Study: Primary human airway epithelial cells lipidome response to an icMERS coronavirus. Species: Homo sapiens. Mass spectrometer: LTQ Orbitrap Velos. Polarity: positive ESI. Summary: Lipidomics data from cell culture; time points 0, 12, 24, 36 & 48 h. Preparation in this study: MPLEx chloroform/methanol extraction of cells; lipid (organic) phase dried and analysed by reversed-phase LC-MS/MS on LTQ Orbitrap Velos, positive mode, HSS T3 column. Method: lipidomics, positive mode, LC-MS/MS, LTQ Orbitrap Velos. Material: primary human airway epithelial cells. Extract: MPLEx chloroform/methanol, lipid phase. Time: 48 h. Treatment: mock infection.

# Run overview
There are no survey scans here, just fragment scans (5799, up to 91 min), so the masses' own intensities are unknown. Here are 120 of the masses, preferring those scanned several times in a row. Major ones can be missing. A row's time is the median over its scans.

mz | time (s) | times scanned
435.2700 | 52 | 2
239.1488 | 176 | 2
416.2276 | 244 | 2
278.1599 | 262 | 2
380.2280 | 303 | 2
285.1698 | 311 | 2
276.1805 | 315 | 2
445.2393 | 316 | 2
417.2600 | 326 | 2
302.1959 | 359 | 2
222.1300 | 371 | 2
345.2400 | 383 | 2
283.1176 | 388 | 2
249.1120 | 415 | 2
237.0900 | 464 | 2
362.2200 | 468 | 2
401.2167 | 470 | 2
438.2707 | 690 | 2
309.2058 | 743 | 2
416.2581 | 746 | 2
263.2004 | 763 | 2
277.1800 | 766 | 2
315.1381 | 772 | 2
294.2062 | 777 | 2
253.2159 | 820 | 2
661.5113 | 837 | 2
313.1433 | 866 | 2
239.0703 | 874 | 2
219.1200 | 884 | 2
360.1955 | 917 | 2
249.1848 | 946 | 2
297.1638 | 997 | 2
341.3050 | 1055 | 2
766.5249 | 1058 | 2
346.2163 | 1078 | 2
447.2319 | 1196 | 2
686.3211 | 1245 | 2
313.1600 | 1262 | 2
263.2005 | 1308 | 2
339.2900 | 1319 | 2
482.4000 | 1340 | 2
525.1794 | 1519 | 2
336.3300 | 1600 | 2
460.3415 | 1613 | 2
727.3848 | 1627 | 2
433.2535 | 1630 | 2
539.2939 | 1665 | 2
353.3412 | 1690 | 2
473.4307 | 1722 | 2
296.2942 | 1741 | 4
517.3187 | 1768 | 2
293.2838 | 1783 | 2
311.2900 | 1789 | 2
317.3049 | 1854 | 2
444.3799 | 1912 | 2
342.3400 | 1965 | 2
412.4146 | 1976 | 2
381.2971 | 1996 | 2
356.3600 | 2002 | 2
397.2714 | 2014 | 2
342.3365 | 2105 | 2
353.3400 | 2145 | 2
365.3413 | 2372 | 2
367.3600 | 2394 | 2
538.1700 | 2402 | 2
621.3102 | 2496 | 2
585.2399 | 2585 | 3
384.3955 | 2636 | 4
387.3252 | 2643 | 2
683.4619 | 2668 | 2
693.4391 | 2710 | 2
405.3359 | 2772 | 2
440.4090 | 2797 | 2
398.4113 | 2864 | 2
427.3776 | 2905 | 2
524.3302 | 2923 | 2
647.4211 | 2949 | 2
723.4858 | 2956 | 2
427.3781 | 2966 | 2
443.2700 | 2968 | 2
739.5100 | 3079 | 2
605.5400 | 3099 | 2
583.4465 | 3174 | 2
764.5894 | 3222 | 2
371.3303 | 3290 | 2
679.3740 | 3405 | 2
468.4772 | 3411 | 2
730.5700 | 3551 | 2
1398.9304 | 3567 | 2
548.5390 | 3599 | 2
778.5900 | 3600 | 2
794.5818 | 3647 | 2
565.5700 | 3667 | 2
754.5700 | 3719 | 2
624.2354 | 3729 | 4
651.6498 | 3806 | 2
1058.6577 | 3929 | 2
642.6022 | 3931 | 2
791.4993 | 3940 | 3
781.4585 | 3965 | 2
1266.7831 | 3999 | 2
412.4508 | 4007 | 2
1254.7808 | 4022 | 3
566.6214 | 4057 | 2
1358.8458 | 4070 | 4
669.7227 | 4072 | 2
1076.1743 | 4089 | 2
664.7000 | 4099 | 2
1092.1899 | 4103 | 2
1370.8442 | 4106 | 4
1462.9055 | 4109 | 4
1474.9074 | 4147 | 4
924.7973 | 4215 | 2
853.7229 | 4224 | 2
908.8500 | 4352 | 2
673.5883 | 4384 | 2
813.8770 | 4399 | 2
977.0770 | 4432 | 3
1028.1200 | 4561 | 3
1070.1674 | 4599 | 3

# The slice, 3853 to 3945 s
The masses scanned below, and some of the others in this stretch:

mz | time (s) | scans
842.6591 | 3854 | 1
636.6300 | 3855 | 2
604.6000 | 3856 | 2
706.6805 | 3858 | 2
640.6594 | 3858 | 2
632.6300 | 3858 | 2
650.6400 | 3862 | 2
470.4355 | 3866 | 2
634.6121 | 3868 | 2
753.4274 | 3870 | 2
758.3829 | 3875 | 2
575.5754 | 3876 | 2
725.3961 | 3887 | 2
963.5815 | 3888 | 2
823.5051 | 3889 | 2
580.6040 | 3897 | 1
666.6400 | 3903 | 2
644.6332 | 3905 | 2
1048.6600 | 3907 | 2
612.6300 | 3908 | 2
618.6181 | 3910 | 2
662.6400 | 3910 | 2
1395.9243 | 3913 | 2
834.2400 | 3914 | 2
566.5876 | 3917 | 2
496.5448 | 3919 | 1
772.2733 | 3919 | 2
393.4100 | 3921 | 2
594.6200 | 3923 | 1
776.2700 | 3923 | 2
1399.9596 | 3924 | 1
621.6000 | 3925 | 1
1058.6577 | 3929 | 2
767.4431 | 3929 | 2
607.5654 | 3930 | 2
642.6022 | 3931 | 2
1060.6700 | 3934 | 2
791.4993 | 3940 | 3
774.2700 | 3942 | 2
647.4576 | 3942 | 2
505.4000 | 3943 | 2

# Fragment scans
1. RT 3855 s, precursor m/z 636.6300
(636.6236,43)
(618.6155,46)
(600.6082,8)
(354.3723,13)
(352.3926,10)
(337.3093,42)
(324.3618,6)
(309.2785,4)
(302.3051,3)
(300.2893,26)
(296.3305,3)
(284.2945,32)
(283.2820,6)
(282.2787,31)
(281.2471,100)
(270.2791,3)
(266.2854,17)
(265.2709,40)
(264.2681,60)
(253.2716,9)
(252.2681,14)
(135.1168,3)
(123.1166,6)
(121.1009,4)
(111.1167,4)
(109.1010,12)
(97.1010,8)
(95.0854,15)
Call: Cer 18:1;O2/23:0, C41H81NO3, [M+H]+; ceramide by its class-specific fragments.
Annotated peaks: m/z 95.0854 C7H11+; m/z 97.1010 C7H13+; m/z 109.1010 C8H13+; m/z 111.1167 C8H15+; m/z 123.1166 C9H15+; m/z 252.2681 C17H34N+; m/z 264.2681 C18H34N+; m/z 281.2471 C18H33O2+; m/z 282.2787 C18H36NO+; m/z 284.2945 C18H38NO+; m/z 300.2893 C18H38NO2+; m/z 324.3618 C22H46N+; m/z 337.3093 C22H41O2+; m/z 352.3926 C24H50N+; m/z 354.3723 C23H48NO+; m/z 600.6082 C41H78NO+ (loss of 2 H2O); m/z 618.6155 C41H80NO2+ (loss of H2O); m/z 636.6236 precursor

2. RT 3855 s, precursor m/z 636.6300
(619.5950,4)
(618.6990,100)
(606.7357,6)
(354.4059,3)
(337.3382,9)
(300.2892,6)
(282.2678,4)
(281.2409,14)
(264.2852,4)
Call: Best ion formula, uncertain: C41H82NO3+. This scan alone may not settle the call. Much of the strong signal is not assigned to this ion.

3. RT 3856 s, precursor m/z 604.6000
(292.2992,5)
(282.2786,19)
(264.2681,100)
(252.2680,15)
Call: Cer 18:1;O2/22:0, C40H79NO3, [M+H-H2O]+; ceramide by its class-specific fragments.
Annotated peaks: m/z 252.2680 C17H34N+; m/z 264.2681 C18H34N+; m/z 282.2786 C18H36NO+; m/z 292.2992 C20H38N+

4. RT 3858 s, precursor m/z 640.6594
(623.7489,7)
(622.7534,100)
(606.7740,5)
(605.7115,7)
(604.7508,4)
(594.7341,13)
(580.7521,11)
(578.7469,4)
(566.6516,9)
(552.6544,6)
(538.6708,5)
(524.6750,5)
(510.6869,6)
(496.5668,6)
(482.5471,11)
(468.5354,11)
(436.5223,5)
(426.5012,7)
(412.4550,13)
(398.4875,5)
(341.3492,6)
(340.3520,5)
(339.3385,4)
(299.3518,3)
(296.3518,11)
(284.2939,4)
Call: Likely inorganic or metal-containing ion. Estimated probability 0.65.

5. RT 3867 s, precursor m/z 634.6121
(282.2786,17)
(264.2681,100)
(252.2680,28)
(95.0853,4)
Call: Cer 18:1;O2/23:1, C41H79NO3, [M+H]+; ceramide by its class-specific fragments.
Annotated peaks: m/z 252.2680 C17H34N+; m/z 264.2681 C18H34N+; m/z 282.2786 C18H36NO+

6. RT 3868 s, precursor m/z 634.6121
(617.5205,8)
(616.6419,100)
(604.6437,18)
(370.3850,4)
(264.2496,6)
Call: Likely inorganic or metal-containing ion. Estimated probability 0.80.

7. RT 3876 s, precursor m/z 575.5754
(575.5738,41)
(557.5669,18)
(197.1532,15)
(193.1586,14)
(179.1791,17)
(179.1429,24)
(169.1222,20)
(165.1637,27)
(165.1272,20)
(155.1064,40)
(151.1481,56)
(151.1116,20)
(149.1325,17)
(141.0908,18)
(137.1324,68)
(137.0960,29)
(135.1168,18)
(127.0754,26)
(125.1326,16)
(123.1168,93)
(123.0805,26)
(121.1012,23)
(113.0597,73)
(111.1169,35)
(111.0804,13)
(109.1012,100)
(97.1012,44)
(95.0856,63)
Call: Best ion formula, uncertain: C39H75O2+. Estimated probability 0.56.
Annotated peaks: m/z 95.0856 C7H11+; m/z 97.1012 C7H13+; m/z 109.1012 C8H13+; m/z 111.0804 C7H11O+; m/z 111.1169 C8H15+; m/z 113.0597 C6H9O2+; m/z 121.1012 C9H13+; m/z 123.0805 C8H11O+; m/z 123.1168 C9H15+; m/z 125.1326 C9H17+; m/z 127.0754 C7H11O2+; m/z 135.1168 C10H15+; m/z 137.0960 C9H13O+; m/z 137.1324 C10H17+; m/z 141.0908 C8H13O2+; m/z 149.1325 C11H17+; m/z 151.1116 C10H15O+; m/z 151.1481 C11H19+; m/z 155.1064 C9H15O2+; m/z 165.1272 C11H17O+; m/z 165.1637 C12H21+; m/z 169.1222 C10H17O2+; m/z 179.1429 C12H19O+; m/z 179.1791 C13H23+; m/z 193.1586 C13H21O+; m/z 197.1532 C12H21O2+; m/z 557.5669 C39H73O+ (loss of H2O); m/z 575.5738 precursor

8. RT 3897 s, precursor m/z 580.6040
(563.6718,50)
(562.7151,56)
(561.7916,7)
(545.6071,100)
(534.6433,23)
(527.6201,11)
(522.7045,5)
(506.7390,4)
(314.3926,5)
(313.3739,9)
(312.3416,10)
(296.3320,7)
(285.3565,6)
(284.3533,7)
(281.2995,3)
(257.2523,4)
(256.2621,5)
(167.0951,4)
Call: Likely inorganic or metal-containing ion. Estimated probability 0.65.

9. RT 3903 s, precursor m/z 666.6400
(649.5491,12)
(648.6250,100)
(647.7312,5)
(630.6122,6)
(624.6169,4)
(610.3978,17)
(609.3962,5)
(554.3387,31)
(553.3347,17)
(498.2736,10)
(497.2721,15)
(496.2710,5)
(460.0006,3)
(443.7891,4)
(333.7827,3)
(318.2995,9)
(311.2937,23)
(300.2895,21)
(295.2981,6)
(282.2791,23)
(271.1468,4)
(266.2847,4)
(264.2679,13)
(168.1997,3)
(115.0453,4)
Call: Ion C42H84NO4+, likely [M+H]+ of C42H83NO4; structure open. Estimated probability 0.94.
Annotated peaks: m/z 264.2679 C18H34N+; m/z 282.2791 C18H36NO+; m/z 295.2981 C20H39O+; m/z 300.2895 C18H38NO2+; m/z 311.2937 C20H39O2+; m/z 318.2995 C18H40NO3+; m/z 648.6250 C42H82NO3+ (loss of H2O)

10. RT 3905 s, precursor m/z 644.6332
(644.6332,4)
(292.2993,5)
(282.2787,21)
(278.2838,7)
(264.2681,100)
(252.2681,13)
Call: ceramide; Cer 18:1;O2/25:1; C43H83NO3; [M+H-H2O]+. Double-bond positions are not determined.
Annotated peaks: m/z 252.2681 C17H34N+; m/z 264.2681 C18H34N+; m/z 278.2838 C19H36N+; m/z 282.2787 C18H36NO+; m/z 292.2993 C20H38N+; m/z 644.6332 precursor

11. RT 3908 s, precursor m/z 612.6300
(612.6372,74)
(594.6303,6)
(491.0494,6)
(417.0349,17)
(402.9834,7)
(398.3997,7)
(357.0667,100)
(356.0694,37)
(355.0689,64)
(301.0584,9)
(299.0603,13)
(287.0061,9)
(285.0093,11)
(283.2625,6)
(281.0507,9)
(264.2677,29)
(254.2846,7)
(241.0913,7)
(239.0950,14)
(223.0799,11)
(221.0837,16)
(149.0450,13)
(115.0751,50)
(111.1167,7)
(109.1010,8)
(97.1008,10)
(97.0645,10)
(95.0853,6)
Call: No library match. No formula scored well. Fragments with one fitting formula: 111.1167 C8H15+, 109.1010 C8H13+, 97.1008 C7H13+, 95.0853 C7H11+.

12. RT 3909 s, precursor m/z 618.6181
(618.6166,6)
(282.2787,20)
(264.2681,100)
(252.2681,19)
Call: The fragments point to ceramide: Cer 18:1;O2/23:0, C41H81NO3, [M+H-H2O]+.
Annotated peaks: m/z 252.2681 C17H34N+; m/z 264.2681 C18H34N+; m/z 282.2787 C18H36NO+; m/z 618.6166 precursor

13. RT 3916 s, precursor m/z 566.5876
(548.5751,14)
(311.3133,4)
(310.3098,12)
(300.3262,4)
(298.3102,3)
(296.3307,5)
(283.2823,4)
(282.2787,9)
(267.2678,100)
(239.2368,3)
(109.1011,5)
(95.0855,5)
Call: Ion C37H76NO2+, likely [M+H]+ of C37H75NO2; structure open. Estimated probability 0.89.
Annotated peaks: m/z 95.0855 C7H11+; m/z 109.1011 C8H13+; m/z 267.2678 C18H35O+; m/z 282.2787 C18H36NO+; m/z 296.3307 C20H42N+; m/z 300.3262 C19H42NO+; m/z 310.3098 C20H40NO+; m/z 548.5751 C37H74NO+ (loss of H2O)

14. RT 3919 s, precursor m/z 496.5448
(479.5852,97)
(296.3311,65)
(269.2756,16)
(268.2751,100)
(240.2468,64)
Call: Best ion formula, uncertain: C33H70NO+.

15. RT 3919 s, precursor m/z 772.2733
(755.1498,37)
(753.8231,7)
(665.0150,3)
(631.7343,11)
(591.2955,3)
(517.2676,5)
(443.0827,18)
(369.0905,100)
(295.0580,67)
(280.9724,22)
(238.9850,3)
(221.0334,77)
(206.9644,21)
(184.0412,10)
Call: Likely siloxane background ion. This scan alone may not settle the call. Estimated probability 0.93.

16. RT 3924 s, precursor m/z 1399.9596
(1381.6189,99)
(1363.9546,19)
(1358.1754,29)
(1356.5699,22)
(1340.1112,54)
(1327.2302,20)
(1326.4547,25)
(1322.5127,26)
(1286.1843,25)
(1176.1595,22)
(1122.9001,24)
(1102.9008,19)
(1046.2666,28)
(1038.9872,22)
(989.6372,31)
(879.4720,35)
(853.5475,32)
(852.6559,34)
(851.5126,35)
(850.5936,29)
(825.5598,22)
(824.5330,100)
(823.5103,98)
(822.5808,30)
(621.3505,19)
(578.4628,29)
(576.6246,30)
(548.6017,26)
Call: Best ion formula, uncertain: C75H142NaO17P2+. Much of the strong signal is not assigned to this ion.

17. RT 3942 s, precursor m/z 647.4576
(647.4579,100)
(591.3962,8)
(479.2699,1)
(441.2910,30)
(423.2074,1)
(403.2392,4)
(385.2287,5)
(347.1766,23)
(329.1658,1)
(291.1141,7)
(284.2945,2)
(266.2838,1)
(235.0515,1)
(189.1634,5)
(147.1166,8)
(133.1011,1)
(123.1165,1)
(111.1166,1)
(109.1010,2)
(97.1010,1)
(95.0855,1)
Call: [M+H]+ of C42H63O3P; best candidate, uncertain: Irgafos 168, CC(C)(C)c1ccc(OP(Oc2ccc(C(C)(C)C)cc2C(C)(C)C)Oc2ccc(C(C)(C)C)cc2C(C)(C)C)c(C(C)(C)C)c1. Estimated probability 0.61.
Annotated peaks: m/z 109.1010 C8H13+; m/z 147.1166 C11H15+; m/z 189.1634 C14H21+; m/z 291.1141 C16H20O3P+; m/z 347.1766 C20H28O3P+; m/z 403.2392 C24H36O3P+; m/z 423.2074 C26H32O3P+; m/z 479.2699 C30H40O3P+; m/z 591.3962 C38H56O3P+ (loss of C4H8); m/z 647.4579 precursor
Structure candidates for C42H63O3P [M+H]+, most likely first: Irgafos 168, CC(C)(C)c1ccc(OP(Oc2ccc(C(C)(C)C)cc2C(C)(C)C)Oc2ccc(C(C)(C)C)cc2C(C)(C)C)c(C(C)(C)C)c1, p=0.61; tris(3,5-ditert-butylphenyl) phosphite, CC(C)(C)c1cc(OP(Oc2cc(C(C)(C)C)cc(C(C)(C)C)c2)Oc2cc(C(C)(C)C)cc(C(C)(C)C)c2)cc(C(C)(C)C)c1, p=0.04; other, p=0.35

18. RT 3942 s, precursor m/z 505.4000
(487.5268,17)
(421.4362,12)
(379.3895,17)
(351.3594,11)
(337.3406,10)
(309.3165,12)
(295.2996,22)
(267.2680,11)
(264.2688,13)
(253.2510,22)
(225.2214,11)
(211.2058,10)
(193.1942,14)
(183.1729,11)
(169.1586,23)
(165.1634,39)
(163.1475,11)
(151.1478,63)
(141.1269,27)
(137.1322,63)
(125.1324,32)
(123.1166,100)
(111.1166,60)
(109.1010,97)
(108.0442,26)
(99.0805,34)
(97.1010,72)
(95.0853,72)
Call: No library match. Tentative formulas, best first: C30H53N2O4+ 0.76. The first would be C30H52N2O4 as [M+H]+. Assuming C30H53N2O4+: peaks explained: 309.3165 C21H41O+, 295.2996 C20H39O+, 267.2680 C18H35O+, 264.2688 C18H34N+, 253.2510 C17H33O+, 225.2214 C15H29O+, 211.2058 C14H27O+, 193.1942 C14H25+, 169.1586 C11H21O+, 165.1634 C12H21+, 163.1475 C12H19+, 151.1478 C11H19+, 141.1269 C9H17O+, 137.1322 C10H17+, 125.1324 C9H17+, 123.1166 C9H15+, 111.1166 C8H15+, 109.1010 C8H13+, 108.0442 C6H6NO+, 99.0805 C6H11O+, 97.1010 C7H13+, 95.0853 C7H11+.

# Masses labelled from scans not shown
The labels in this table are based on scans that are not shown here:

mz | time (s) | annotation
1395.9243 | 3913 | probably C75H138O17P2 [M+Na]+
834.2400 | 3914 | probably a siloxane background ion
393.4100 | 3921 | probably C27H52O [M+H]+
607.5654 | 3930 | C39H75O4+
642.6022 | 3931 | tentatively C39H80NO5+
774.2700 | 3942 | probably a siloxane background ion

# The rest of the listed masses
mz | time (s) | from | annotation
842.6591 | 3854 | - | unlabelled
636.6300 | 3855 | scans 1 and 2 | Cer 18:1;O2/23:0, C41H81NO3 [M+H]+
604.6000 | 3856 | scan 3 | Cer 18:1;O2/22:0, C40H79NO3 [M+H-H2O]+
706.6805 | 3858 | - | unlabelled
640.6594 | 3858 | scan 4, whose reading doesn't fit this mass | unlabelled
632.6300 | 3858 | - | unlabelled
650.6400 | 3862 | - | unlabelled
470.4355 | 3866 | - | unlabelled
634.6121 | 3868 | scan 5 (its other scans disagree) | Cer 18:1;O2/23:1, C41H79NO3 [M+H]+
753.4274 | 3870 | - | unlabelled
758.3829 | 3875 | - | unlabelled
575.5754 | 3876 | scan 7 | tentatively C39H75O2+
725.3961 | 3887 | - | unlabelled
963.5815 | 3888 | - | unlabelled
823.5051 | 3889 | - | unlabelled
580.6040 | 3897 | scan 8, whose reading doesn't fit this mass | unlabelled
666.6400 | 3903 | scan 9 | probably C42H83NO4 [M+H]+
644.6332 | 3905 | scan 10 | Cer 18:1;O2/25:1, C43H83NO3 [M+H-H2O]+
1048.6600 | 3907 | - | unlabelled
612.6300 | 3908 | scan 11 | unlabelled
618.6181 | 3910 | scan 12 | Cer 18:1;O2/23:0, C41H81NO3 [M+H-H2O]+
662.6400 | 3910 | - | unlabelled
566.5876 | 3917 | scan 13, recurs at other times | probably C37H75NO2 [M+H]+ (perhaps background, or a peak's tail)
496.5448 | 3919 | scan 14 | tentatively C33H70NO+
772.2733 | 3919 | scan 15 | probably a siloxane background ion
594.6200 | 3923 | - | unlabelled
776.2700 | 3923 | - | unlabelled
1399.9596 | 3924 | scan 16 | tentatively C75H142NaO17P2+ (the spectrum may be mixed)
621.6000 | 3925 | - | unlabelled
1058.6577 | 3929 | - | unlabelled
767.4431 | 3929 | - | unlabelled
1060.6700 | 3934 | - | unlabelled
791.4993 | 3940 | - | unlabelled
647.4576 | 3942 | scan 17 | tentatively Irgafos 168, C42H63O3P [M+H]+, usually a lab contaminant
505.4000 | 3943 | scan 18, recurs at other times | unlabelled (perhaps background, or a peak's tail)